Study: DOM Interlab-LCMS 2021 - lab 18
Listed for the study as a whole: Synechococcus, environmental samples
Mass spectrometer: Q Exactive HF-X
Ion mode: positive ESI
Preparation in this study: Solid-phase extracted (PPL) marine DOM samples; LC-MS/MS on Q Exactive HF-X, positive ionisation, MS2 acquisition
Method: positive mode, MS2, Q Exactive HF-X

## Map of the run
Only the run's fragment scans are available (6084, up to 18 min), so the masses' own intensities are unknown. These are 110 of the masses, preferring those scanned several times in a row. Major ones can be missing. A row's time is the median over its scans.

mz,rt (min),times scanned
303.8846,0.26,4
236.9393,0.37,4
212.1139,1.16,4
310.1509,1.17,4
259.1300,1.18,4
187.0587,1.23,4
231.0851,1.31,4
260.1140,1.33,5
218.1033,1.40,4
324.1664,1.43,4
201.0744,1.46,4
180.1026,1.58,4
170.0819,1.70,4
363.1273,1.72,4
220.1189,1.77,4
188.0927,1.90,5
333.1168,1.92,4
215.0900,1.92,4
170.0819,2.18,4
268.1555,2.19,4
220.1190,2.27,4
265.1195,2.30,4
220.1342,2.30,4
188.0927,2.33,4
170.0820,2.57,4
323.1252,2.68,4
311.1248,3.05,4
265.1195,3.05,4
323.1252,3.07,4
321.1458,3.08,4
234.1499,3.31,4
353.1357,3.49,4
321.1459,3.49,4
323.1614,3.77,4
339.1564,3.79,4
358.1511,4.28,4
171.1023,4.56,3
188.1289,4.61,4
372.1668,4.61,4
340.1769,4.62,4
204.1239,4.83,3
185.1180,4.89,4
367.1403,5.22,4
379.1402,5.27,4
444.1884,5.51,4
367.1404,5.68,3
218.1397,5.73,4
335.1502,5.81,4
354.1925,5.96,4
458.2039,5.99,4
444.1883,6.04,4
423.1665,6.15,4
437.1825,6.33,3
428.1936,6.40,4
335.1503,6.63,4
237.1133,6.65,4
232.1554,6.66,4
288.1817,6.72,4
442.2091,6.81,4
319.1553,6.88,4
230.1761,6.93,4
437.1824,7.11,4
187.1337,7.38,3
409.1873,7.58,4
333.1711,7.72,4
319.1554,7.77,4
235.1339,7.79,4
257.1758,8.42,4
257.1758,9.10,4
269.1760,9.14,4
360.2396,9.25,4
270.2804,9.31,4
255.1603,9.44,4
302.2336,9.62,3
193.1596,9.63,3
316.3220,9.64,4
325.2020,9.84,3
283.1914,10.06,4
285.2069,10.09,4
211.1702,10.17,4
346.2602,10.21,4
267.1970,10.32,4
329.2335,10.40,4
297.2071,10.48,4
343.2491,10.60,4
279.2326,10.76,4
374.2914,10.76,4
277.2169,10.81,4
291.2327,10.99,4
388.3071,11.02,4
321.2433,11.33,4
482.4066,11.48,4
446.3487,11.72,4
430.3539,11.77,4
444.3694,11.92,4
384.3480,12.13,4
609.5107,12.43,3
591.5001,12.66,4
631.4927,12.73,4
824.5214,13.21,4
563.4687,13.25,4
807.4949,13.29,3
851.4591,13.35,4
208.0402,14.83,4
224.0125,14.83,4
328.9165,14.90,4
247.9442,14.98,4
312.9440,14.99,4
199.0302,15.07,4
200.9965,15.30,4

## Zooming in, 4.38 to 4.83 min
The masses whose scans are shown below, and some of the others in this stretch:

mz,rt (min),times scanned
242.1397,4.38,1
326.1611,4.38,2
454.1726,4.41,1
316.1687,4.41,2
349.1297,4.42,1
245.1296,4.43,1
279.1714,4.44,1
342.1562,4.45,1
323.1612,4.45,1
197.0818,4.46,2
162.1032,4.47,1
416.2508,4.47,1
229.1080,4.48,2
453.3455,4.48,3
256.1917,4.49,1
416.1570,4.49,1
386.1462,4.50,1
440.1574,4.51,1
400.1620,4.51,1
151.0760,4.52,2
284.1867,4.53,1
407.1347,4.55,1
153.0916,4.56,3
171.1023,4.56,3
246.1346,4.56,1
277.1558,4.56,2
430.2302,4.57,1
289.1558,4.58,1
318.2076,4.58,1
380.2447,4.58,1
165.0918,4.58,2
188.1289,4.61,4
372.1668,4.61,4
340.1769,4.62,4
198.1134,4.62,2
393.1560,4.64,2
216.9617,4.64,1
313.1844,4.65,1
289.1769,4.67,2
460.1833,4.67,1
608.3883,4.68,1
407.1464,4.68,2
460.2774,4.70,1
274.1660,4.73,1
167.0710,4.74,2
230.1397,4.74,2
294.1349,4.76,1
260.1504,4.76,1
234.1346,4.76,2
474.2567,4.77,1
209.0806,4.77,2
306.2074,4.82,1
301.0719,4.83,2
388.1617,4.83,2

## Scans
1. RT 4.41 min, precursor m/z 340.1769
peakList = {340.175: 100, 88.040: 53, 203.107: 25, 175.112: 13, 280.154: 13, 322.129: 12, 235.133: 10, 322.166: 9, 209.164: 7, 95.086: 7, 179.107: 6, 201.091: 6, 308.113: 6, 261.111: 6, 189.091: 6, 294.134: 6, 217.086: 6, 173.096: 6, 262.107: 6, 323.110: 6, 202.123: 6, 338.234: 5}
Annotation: C17H26NO6+; most likely C17H25NO6 as [M+H]+. No structure assigned. (p = 0.84).
Assigned peaks: m/z 88.040 C3H6NO2+ | m/z 95.086 C7H11+ | m/z 173.096 C12H13O+ | m/z 175.112 C12H15O+ | m/z 179.107 C11H15O2+ | m/z 189.091 C12H13O2+ | m/z 202.123 C13H16NO+ | m/z 203.107 C13H15O2+ | m/z 235.133 C14H19O3+ | m/z 262.107 C14H16NO4+ | m/z 280.154 C15H22NO4+ loss of C2H4O2 | m/z 294.134 C15H20NO5+ loss of C2H6O | m/z 322.166 C17H24NO5+ loss of H2O | m/z 340.175 C17H26NO6+ precursor

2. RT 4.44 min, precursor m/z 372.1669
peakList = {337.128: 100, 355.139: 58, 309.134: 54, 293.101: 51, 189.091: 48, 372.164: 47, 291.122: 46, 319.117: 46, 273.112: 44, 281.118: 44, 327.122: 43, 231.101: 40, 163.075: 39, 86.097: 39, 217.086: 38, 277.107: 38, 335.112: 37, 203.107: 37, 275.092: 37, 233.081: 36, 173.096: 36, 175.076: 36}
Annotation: Ion formula probably C17H26NO8+. (p = 0.82).
Assigned peaks: m/z 163.075 C10H11O2+ | m/z 173.096 C12H13O+ | m/z 175.076 C11H11O2+ | m/z 189.091 C12H13O2+ | m/z 203.107 C13H15O2+ | m/z 231.101 C14H15O3+ | m/z 273.112 C16H17O4+ | m/z 275.092 C15H15O5+ | m/z 277.107 C15H17O5+ | m/z 291.122 C16H19O5+ | m/z 309.134 C16H21O6+ loss of CH5NO2 | m/z 319.117 C17H19O6+ loss of 2 H2O + NH3 | m/z 337.128 C17H21O7+ loss of H2O + NH3 | m/z 355.139 C17H23O8+ loss of NH3 | m/z 372.164 C17H26NO8+ precursor

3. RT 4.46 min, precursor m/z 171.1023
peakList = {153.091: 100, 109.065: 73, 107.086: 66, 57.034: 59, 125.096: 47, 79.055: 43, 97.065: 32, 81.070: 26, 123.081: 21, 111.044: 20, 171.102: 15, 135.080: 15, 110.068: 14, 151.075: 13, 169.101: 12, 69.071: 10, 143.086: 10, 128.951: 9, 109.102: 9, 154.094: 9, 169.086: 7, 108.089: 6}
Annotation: Composition C9H15O3+; not identified further. (p = 1.00).
Assigned peaks: m/z 57.034 C3H5O+ | m/z 69.071 C5H9+ | m/z 79.055 C6H7+ loss of C3H8O3 | m/z 81.070 C6H9+ loss of C3H6O3 | m/z 97.065 C6H9O+ loss of C3H6O2 | m/z 107.086 C8H11+ loss of CH2O2 + H2O | m/z 109.065 C7H9O+ loss of C2H6O2 | m/z 109.102 C8H13+ loss of CH2O3 | m/z 111.044 C6H7O2+ loss of C3H8O | m/z 123.081 C8H11O+ loss of CH4O2 | m/z 125.096 C8H13O+ loss of CH2O2 | m/z 135.080 C9H11O+ loss of 2 H2O | m/z 153.091 C9H13O2+ loss of H2O | m/z 171.102 C9H15O3+ precursor

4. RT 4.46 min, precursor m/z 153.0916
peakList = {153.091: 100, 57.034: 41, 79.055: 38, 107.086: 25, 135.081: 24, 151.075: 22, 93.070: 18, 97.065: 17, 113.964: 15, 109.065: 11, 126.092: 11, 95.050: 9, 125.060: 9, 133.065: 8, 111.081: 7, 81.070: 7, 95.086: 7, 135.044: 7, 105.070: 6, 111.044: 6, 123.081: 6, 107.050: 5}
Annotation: Composition C9H13O2+; not identified further. (p = 1.00).
Assigned peaks: m/z 57.034 C3H5O+ loss of C6H8O | m/z 79.055 C6H7+ loss of C3H6O2 | m/z 81.070 C6H9+ loss of C3H4O2 | m/z 93.070 C7H9+ loss of C2H4O2 | m/z 95.050 C6H7O+ loss of C3H6O | m/z 95.086 C7H11+ loss of C2H2O2 | m/z 97.065 C6H9O+ loss of C3H4O | m/z 105.070 C8H9+ loss of CH4O2 | m/z 107.050 C7H7O+ loss of C2H6O | m/z 107.086 C8H11+ loss of CH2O2 | m/z 109.065 C7H9O+ loss of C2H4O | m/z 111.044 C6H7O2+ loss of C3H6 | m/z 111.081 C7H11O+ loss of C2H2O | m/z 123.081 C8H11O+ loss of CH2O | m/z 125.060 C7H9O2+ loss of C2H4 | m/z 135.081 C9H11O+ loss of H2O | m/z 153.091 C9H13O2+ precursor

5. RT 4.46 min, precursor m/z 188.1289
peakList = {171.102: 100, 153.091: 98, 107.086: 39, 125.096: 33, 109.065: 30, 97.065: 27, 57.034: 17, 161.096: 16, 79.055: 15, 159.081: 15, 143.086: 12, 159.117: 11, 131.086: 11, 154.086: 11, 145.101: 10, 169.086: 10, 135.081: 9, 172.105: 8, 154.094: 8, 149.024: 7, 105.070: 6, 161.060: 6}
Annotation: C9H18NO3+; most likely C9H14O3 as [M+NH4]+. No structure assigned. (p = 0.99).
Assigned peaks: m/z 57.034 C3H5O+ | m/z 79.055 C6H7+ | m/z 97.065 C6H9O+ loss of C3H9NO2 | m/z 105.070 C8H9+ | m/z 107.086 C8H11+ | m/z 109.065 C7H9O+ | m/z 125.096 C8H13O+ loss of CH5NO2 | m/z 135.081 C9H11O+ loss of 2 H2O + NH3 | m/z 153.091 C9H13O2+ loss of H2O + NH3 | m/z 154.086 C8H12NO2+ | m/z 171.102 C9H15O3+ loss of NH3

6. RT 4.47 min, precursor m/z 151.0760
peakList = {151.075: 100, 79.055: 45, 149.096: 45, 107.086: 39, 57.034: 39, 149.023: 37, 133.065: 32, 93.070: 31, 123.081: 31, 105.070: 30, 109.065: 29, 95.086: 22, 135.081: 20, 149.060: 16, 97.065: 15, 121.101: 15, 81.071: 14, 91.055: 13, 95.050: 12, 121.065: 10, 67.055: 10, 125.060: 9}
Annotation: Composition C9H11O2+; not identified further. (p = 1.00).
Assigned peaks: m/z 57.034 C3H5O+ loss of C6H6O | m/z 67.055 C5H7+ loss of C4H4O2 | m/z 79.055 C6H7+ loss of C3H4O2 | m/z 81.071 C6H9+ loss of C3H2O2 | m/z 91.055 C7H7+ loss of C2H4O2 | m/z 93.070 C7H9+ loss of C2H2O2 | m/z 95.050 C6H7O+ loss of C3H4O | m/z 95.086 C7H11+ loss of C2O2 | m/z 97.065 C6H9O+ loss of C3H2O | m/z 105.070 C8H9+ loss of CH2O2 | m/z 107.086 C8H11+ loss of CO2 | m/z 109.065 C7H9O+ loss of C2H2O | m/z 121.065 C8H9O+ loss of CH2O | m/z 123.081 C8H11O+ loss of CO | m/z 125.060 C7H9O2+ loss of C2H2 | m/z 133.065 C9H9O+ loss of H2O | m/z 151.075 C9H11O2+ precursor

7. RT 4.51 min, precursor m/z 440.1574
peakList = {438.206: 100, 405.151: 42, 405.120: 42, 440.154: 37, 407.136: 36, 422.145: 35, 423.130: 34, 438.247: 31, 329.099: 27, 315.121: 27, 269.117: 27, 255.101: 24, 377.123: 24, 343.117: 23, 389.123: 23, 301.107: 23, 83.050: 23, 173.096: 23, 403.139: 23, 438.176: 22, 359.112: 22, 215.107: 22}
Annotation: Ion formula probably C20H26NO10+. (p = 0.54).
Assigned peaks: m/z 83.050 C5H7O+ | m/z 173.096 C12H13O+ | m/z 215.107 C14H15O2+ | m/z 255.101 C16H15O3+ | m/z 269.117 C17H17O3+ | m/z 301.107 C17H17O5+ | m/z 343.117 C19H19O6+ | m/z 359.112 C19H19O7+ | m/z 377.123 C19H21O8+ loss of CH5NO2 | m/z 405.120 C20H21O9+ loss of H2O + NH3 | m/z 422.145 C20H24NO9+ loss of H2O | m/z 423.130 C20H23O10+ loss of NH3 | m/z 440.154 C20H26NO10+ precursor

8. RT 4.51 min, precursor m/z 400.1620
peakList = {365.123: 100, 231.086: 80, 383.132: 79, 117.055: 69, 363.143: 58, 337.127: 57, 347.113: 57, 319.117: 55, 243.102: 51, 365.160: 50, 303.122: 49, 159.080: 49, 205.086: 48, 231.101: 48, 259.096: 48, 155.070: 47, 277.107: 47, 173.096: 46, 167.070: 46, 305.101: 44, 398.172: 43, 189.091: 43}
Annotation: Ion formula probably C18H26NO9+. (p = 0.80).
Assigned peaks: m/z 117.055 C5H9O3+ | m/z 155.070 C8H11O3+ | m/z 159.080 C11H11O+ | m/z 167.070 C9H11O3+ | m/z 173.096 C12H13O+ | m/z 189.091 C12H13O2+ | m/z 205.086 C12H13O3+ | m/z 231.086 C10H15O6+ | m/z 231.101 C14H15O3+ | m/z 243.102 C15H15O3+ | m/z 259.096 C15H15O4+ | m/z 277.107 C15H17O5+ | m/z 303.122 C17H19O5+ | m/z 319.117 C17H19O6+ | m/z 347.113 C18H19O7+ loss of 2 H2O + NH3 | m/z 365.123 C18H21O8+ loss of H2O + NH3

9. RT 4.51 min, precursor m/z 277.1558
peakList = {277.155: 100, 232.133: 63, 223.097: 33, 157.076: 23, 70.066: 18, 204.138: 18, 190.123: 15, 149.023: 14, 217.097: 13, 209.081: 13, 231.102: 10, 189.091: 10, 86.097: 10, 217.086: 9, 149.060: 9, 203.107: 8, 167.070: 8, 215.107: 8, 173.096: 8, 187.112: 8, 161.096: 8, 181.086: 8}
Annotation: Ion formula probably C15H21N2O3+. (p = 0.82).
Assigned peaks: m/z 70.066 C4H8N+ | m/z 86.097 C5H12N+ | m/z 149.023 C8H5O3+ | m/z 149.060 C9H9O2+ | m/z 157.076 C10H9N2+ | m/z 161.096 C11H13O+ | m/z 167.070 C9H11O3+ | m/z 173.096 C12H13O+ | m/z 181.086 C10H13O3+ loss of C5H8N2 | m/z 187.112 C13H15O+ loss of C2H6N2O2 | m/z 189.091 C12H13O2+ loss of C3H8N2O | m/z 190.123 C12H16NO+ loss of C3H5NO2 | m/z 203.107 C13H15O2+ loss of C2H6N2O | m/z 204.138 C13H18NO+ loss of C2H3NO2 | m/z 215.107 C14H15O2+ loss of CH6N2O | m/z 217.086 C13H13O3+ loss of C2H8N2 | m/z 217.097 C12H13N2O2+ loss of C3H8O | m/z 231.102 C14H15O3+ loss of CH6N2 | m/z 232.133 C14H18NO2+ loss of CH3NO | m/z 277.155 C15H21N2O3+ precursor

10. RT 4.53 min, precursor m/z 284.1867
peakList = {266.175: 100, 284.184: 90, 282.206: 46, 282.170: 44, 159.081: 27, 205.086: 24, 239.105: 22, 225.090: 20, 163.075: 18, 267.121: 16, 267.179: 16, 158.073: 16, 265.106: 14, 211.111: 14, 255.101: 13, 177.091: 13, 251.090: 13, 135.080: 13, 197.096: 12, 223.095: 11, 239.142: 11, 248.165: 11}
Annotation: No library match. No formula scored well. Mass differences fit H2O to 266.175, 2 H2O to 248.165.

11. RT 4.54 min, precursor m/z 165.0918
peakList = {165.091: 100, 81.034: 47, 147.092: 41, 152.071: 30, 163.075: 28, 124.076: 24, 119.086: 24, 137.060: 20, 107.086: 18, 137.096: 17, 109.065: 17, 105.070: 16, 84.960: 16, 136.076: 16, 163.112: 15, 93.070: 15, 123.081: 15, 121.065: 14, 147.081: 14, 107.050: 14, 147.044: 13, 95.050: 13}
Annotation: Composition C10H13O2+; not identified further. (p = 1.00).
Assigned peaks: m/z 81.034 C5H5O+ loss of C5H8O | m/z 93.070 C7H9+ loss of C3H4O2 | m/z 95.050 C6H7O+ loss of C4H6O | m/z 105.070 C8H9+ loss of C2H4O2 | m/z 107.050 C7H7O+ loss of C3H6O | m/z 107.086 C8H11+ loss of C2H2O2 | m/z 109.065 C7H9O+ loss of C3H4O | m/z 119.086 C9H11+ loss of CH2O2 | m/z 121.065 C8H9O+ loss of C2H4O | m/z 123.081 C8H11O+ loss of C2H2O | m/z 137.060 C8H9O2+ loss of C2H4 | m/z 137.096 C9H13O+ loss of CO | m/z 147.081 C10H11O+ loss of H2O | m/z 165.091 C10H13O2+ precursor

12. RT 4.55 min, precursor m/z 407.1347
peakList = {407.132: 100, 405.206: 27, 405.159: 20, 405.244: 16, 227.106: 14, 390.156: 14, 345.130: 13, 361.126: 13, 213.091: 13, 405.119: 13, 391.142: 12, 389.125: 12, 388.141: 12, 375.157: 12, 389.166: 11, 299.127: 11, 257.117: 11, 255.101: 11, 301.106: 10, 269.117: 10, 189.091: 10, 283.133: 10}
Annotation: Ion formula probably C20H23O9+.

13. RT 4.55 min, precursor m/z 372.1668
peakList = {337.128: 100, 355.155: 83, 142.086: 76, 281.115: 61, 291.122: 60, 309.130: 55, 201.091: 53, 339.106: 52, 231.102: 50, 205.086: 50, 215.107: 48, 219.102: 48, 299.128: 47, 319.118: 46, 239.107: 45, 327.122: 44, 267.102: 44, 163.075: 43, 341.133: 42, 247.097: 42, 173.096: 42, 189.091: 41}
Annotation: Ion formula probably C17H26NO8+. (p = 0.54).
Assigned peaks: m/z 163.075 C10H11O2+ | m/z 173.096 C12H13O+ | m/z 201.091 C13H13O2+ | m/z 205.086 C12H13O3+ | m/z 215.107 C14H15O2+ | m/z 219.102 C13H15O3+ | m/z 231.102 C14H15O3+ | m/z 239.107 C16H15O2+ | m/z 247.097 C14H15O4+ | m/z 291.122 C16H19O5+ | m/z 319.118 C17H19O6+ loss of 2 H2O + NH3 | m/z 337.128 C17H21O7+ loss of H2O + NH3

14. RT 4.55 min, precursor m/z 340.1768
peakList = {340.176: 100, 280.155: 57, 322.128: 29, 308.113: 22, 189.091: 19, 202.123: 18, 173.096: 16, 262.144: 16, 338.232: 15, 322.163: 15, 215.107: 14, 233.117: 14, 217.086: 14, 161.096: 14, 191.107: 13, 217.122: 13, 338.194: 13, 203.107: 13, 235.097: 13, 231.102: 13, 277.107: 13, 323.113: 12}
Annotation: Ion formula probably C17H26NO6+. (p = 0.72).
Assigned peaks: m/z 161.096 C11H13O+ | m/z 173.096 C12H13O+ | m/z 189.091 C12H13O2+ | m/z 191.107 C12H15O2+ | m/z 202.123 C13H16NO+ | m/z 203.107 C13H15O2+ | m/z 215.107 C14H15O2+ | m/z 217.122 C14H17O2+ | m/z 231.102 C14H15O3+ | m/z 233.117 C14H17O3+ | m/z 235.097 C13H15O4+ | m/z 262.144 C15H20NO3+ loss of C2H6O3 | m/z 277.107 C15H17O5+ | m/z 280.155 C15H22NO4+ loss of C2H4O2 | m/z 340.176 C17H26NO6+ precursor

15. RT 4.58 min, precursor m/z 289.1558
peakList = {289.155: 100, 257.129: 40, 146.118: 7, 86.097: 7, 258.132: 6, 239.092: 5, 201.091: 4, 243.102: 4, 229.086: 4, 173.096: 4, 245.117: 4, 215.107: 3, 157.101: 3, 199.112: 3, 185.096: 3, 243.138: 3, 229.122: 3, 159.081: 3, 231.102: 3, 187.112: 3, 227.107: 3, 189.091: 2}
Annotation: [M+H]+ of C16H20N2O3; best candidate, uncertain: COC(=O)c1ccc(C)cc1C1=NC(C)(C(C)C)C(=O)N1. (p = 0.56).
Assigned peaks: m/z 86.097 C5H12N+ | m/z 146.118 C7H16NO2+ | m/z 157.101 C12H13+ | m/z 159.081 C11H11O+ | m/z 173.096 C12H13O+ | m/z 185.096 C13H13O+ | m/z 187.112 C13H15O+ | m/z 189.091 C12H13O2+ | m/z 199.112 C14H15O+ loss of C2H6N2O2 | m/z 201.091 C13H13O2+ loss of C3H8N2O | m/z 215.107 C14H15O2+ loss of C2H6N2O | m/z 227.107 C15H15O2+ loss of CH6N2O | m/z 229.086 C14H13O3+ loss of C2H8N2 | m/z 229.122 C15H17O2+ loss of CH4N2O | m/z 231.102 C14H15O3+ loss of C2H6N2 | m/z 243.102 C15H15O3+ loss of CH6N2 | m/z 245.117 C15H17O3+ loss of CH4N2 | m/z 257.129 C15H17N2O2+ loss of CH4O | m/z 289.155 C16H21N2O3+ precursor
Structure candidates for C16H20N2O3 [M+H]+, most likely first: COC(=O)c1ccc(C)cc1C1=NC(C)(C(C)C)C(=O)N1 0.56 | Imazamethabenz methyl (meta), COC(=O)c1cc(C)ccc1C1=NC(C)(C(C)C)C(=O)N1 0.13 | not listed 0.31

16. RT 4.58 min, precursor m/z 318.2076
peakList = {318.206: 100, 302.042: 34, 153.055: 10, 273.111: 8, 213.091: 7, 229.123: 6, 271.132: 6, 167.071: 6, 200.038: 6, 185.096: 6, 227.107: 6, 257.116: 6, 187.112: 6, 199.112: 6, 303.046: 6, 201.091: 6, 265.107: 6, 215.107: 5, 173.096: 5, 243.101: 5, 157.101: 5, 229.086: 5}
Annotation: C19H28NO3+; most likely C19H24O3 as [M+NH4]+. No structure assigned.

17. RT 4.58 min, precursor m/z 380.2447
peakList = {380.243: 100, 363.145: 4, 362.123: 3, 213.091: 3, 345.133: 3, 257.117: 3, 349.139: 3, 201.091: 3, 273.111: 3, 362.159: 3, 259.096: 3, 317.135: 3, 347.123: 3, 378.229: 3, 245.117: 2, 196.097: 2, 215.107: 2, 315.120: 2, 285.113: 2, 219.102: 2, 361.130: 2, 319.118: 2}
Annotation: Ion formula probably C21H34NO5+.

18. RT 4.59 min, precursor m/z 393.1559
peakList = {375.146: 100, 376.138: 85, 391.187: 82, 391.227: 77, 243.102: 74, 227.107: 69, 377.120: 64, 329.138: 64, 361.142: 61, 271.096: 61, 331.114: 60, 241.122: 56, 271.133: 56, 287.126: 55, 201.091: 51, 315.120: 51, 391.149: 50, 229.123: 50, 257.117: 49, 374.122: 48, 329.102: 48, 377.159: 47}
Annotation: Ion formula probably C20H25O8+. (p = 0.81).
Assigned peaks: m/z 201.091 C13H13O2+ | m/z 227.107 C15H15O2+ | m/z 229.123 C15H17O2+ | m/z 241.122 C16H17O2+ | m/z 243.102 C15H15O3+ | m/z 257.117 C16H17O3+ | m/z 271.096 C16H15O4+ | m/z 271.133 C17H19O3+ | m/z 329.102 C18H17O6+ | m/z 329.138 C19H21O5+ loss of CH2O2 + H2O | m/z 375.146 C20H23O7+ loss of H2O

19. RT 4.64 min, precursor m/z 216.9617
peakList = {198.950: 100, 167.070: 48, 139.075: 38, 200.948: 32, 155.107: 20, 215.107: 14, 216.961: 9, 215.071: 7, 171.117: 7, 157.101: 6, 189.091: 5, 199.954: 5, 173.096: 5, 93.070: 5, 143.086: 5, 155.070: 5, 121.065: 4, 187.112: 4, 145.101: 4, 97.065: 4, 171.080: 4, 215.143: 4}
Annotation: Ion formula probably C6H6BrN2O2+. Much of the strong signal is not assigned to this ion.

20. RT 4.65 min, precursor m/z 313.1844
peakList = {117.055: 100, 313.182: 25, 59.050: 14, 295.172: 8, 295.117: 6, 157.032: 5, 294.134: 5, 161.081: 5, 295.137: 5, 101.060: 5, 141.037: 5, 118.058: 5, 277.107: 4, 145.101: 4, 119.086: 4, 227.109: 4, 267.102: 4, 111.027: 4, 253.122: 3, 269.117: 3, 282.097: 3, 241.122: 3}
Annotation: Ion formula probably C17H29O3S+. (p = 0.52).
Assigned peaks: m/z 59.050 C3H7O+ | m/z 101.060 C5H9O2+ | m/z 117.055 C5H9O3+ | m/z 141.037 C7H9OS+ | m/z 145.101 C11H13+ | m/z 157.032 C7H9O2S+ | m/z 295.172 C17H27O2S+ loss of H2O | m/z 313.182 C17H29O3S+ precursor

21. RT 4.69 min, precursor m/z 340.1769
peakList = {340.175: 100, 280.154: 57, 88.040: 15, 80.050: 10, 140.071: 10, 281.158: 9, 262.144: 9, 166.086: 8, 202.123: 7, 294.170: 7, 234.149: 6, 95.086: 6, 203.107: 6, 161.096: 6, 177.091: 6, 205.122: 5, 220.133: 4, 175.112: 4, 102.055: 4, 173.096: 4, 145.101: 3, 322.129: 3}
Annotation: C17H26NO6+; most likely C17H25NO6 as [M+H]+. No structure assigned. (p = 0.88). Class: Carboxylic acids and derivatives.
Assigned peaks: m/z 80.050 C5H6N+ | m/z 88.040 C3H6NO2+ | m/z 95.086 C7H11+ | m/z 102.055 C4H8NO2+ | m/z 140.071 C7H10NO2+ | m/z 145.101 C11H13+ | m/z 161.096 C11H13O+ | m/z 166.086 C9H12NO2+ | m/z 173.096 C12H13O+ | m/z 175.112 C12H15O+ | m/z 177.091 C11H13O2+ | m/z 202.123 C13H16NO+ | m/z 203.107 C13H15O2+ | m/z 205.122 C13H17O2+ | m/z 220.133 C13H18NO2+ | m/z 234.149 C14H20NO2+ | m/z 262.144 C15H20NO3+ loss of C2H6O3 | m/z 280.154 C15H22NO4+ loss of C2H4O2 | m/z 294.170 C16H24NO4+ loss of CH2O2 | m/z 340.175 C17H26NO6+ precursor

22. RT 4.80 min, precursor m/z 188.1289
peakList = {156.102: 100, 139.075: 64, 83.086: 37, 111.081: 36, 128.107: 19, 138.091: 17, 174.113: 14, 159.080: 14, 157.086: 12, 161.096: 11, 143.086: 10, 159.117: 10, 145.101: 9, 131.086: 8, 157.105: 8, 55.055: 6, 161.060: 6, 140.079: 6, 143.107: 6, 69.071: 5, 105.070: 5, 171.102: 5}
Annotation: C9H18NO3+; most likely C9H17NO3 as [M+H]+. No structure assigned. (p = 0.89). Class: Fatty Acyls.
Assigned peaks: m/z 55.055 C4H7+ | m/z 69.071 C5H9+ | m/z 83.086 C6H11+ | m/z 105.070 C8H9+ | m/z 111.081 C7H11O+ loss of C2H7NO2 | m/z 128.107 C7H14NO+ loss of C2H4O2 | m/z 138.091 C8H12NO+ | m/z 139.075 C8H11O2+ | m/z 143.107 C8H15O2+ loss of CH3NO | m/z 156.102 C8H14NO2+ loss of CH4O | m/z 157.086 C8H13O3+ loss of CH5N | m/z 171.102 C9H15O3+ loss of NH3 | m/z 174.113 C8H16NO3+ loss of CH2
Structure candidates for C9H17NO3 [M+H]+, most likely first: methyl 8-amino-8-oxooctanoate, COC(=O)CCCCCCC(N)=O 0.35 | 9-amino-9-oxononanoic acid, NC(=O)CCCCCCCC(=O)O 0.04 | not listed 0.61

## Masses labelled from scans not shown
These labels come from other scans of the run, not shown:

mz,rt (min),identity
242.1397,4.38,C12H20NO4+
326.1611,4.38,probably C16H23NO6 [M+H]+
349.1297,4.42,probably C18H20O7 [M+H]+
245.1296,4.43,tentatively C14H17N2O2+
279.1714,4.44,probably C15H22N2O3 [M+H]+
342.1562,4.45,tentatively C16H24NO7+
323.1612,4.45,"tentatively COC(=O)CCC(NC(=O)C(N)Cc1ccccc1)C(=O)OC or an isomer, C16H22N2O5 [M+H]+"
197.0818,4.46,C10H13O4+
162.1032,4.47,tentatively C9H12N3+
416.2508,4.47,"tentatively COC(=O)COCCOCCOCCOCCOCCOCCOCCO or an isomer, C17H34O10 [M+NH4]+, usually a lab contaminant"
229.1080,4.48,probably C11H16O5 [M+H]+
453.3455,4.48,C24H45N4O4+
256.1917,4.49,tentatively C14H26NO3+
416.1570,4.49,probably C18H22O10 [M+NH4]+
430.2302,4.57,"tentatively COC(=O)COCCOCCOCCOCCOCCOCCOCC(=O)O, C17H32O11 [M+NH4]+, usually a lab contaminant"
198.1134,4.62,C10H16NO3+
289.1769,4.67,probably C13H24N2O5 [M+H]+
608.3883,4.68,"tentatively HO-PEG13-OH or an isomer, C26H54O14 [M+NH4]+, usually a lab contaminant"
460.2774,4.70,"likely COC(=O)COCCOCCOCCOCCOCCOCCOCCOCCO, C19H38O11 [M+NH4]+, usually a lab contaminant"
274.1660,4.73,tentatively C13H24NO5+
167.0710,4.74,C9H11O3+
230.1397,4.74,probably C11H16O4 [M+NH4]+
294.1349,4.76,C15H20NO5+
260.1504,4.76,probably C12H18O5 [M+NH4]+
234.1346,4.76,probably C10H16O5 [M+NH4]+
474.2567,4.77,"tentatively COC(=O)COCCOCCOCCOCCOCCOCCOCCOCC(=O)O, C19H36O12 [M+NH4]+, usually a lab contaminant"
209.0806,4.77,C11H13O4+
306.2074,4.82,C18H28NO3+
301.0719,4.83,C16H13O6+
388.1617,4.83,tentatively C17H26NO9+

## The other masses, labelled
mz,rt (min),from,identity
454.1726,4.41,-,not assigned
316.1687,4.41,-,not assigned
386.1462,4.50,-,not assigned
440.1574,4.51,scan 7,tentatively C20H26NO10+
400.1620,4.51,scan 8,tentatively C18H26NO9+
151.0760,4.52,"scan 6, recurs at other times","C9H11O2+ (perhaps background, or a peak's tail)"
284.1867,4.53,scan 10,not assigned
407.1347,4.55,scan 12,tentatively C20H23O9+
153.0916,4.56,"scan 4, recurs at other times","C9H13O2+ (perhaps background, or a peak's tail)"
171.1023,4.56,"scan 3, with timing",probably [M+H]+ of the molecule that gives 188.1289 (C9H14O3)
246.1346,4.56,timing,probably [M+NH4]+ of the molecule that gives 229.1080 (C11H16O5)
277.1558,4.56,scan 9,tentatively C15H21N2O3+
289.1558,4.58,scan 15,"tentatively COC(=O)c1ccc(C)cc1C1=NC(C)(C(C)C)C(=O)N1, C16H20N2O3 [M+H]+"
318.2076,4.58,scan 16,probably C19H24O3 [M+NH4]+
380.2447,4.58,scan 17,tentatively C21H34NO5+
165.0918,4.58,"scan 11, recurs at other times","C10H13O2+ (perhaps background, or a peak's tail)"
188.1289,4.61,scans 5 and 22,probably C9H14O3 [M+NH4]+
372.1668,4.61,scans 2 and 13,tentatively C17H26NO8+
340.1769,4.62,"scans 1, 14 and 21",probably C17H25NO6 [M+H]+
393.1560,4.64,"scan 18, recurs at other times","tentatively C20H25O8+ (perhaps background, or a peak's tail)"
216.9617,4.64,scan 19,tentatively C6H6BrN2O2+ (the spectrum may be mixed)
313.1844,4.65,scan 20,tentatively C17H29O3S+
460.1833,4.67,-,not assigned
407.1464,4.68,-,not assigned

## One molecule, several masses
- At 4.48 min, 2 masses probably come from one molecule, C11H16O5: 229.1080 [M+H]+ and 246.1346 [M+NH4]+.
- At 4.61 min, 2 masses probably come from one molecule, C9H14O3: 188.1289 [M+NH4]+ and 171.1023 [M+H]+.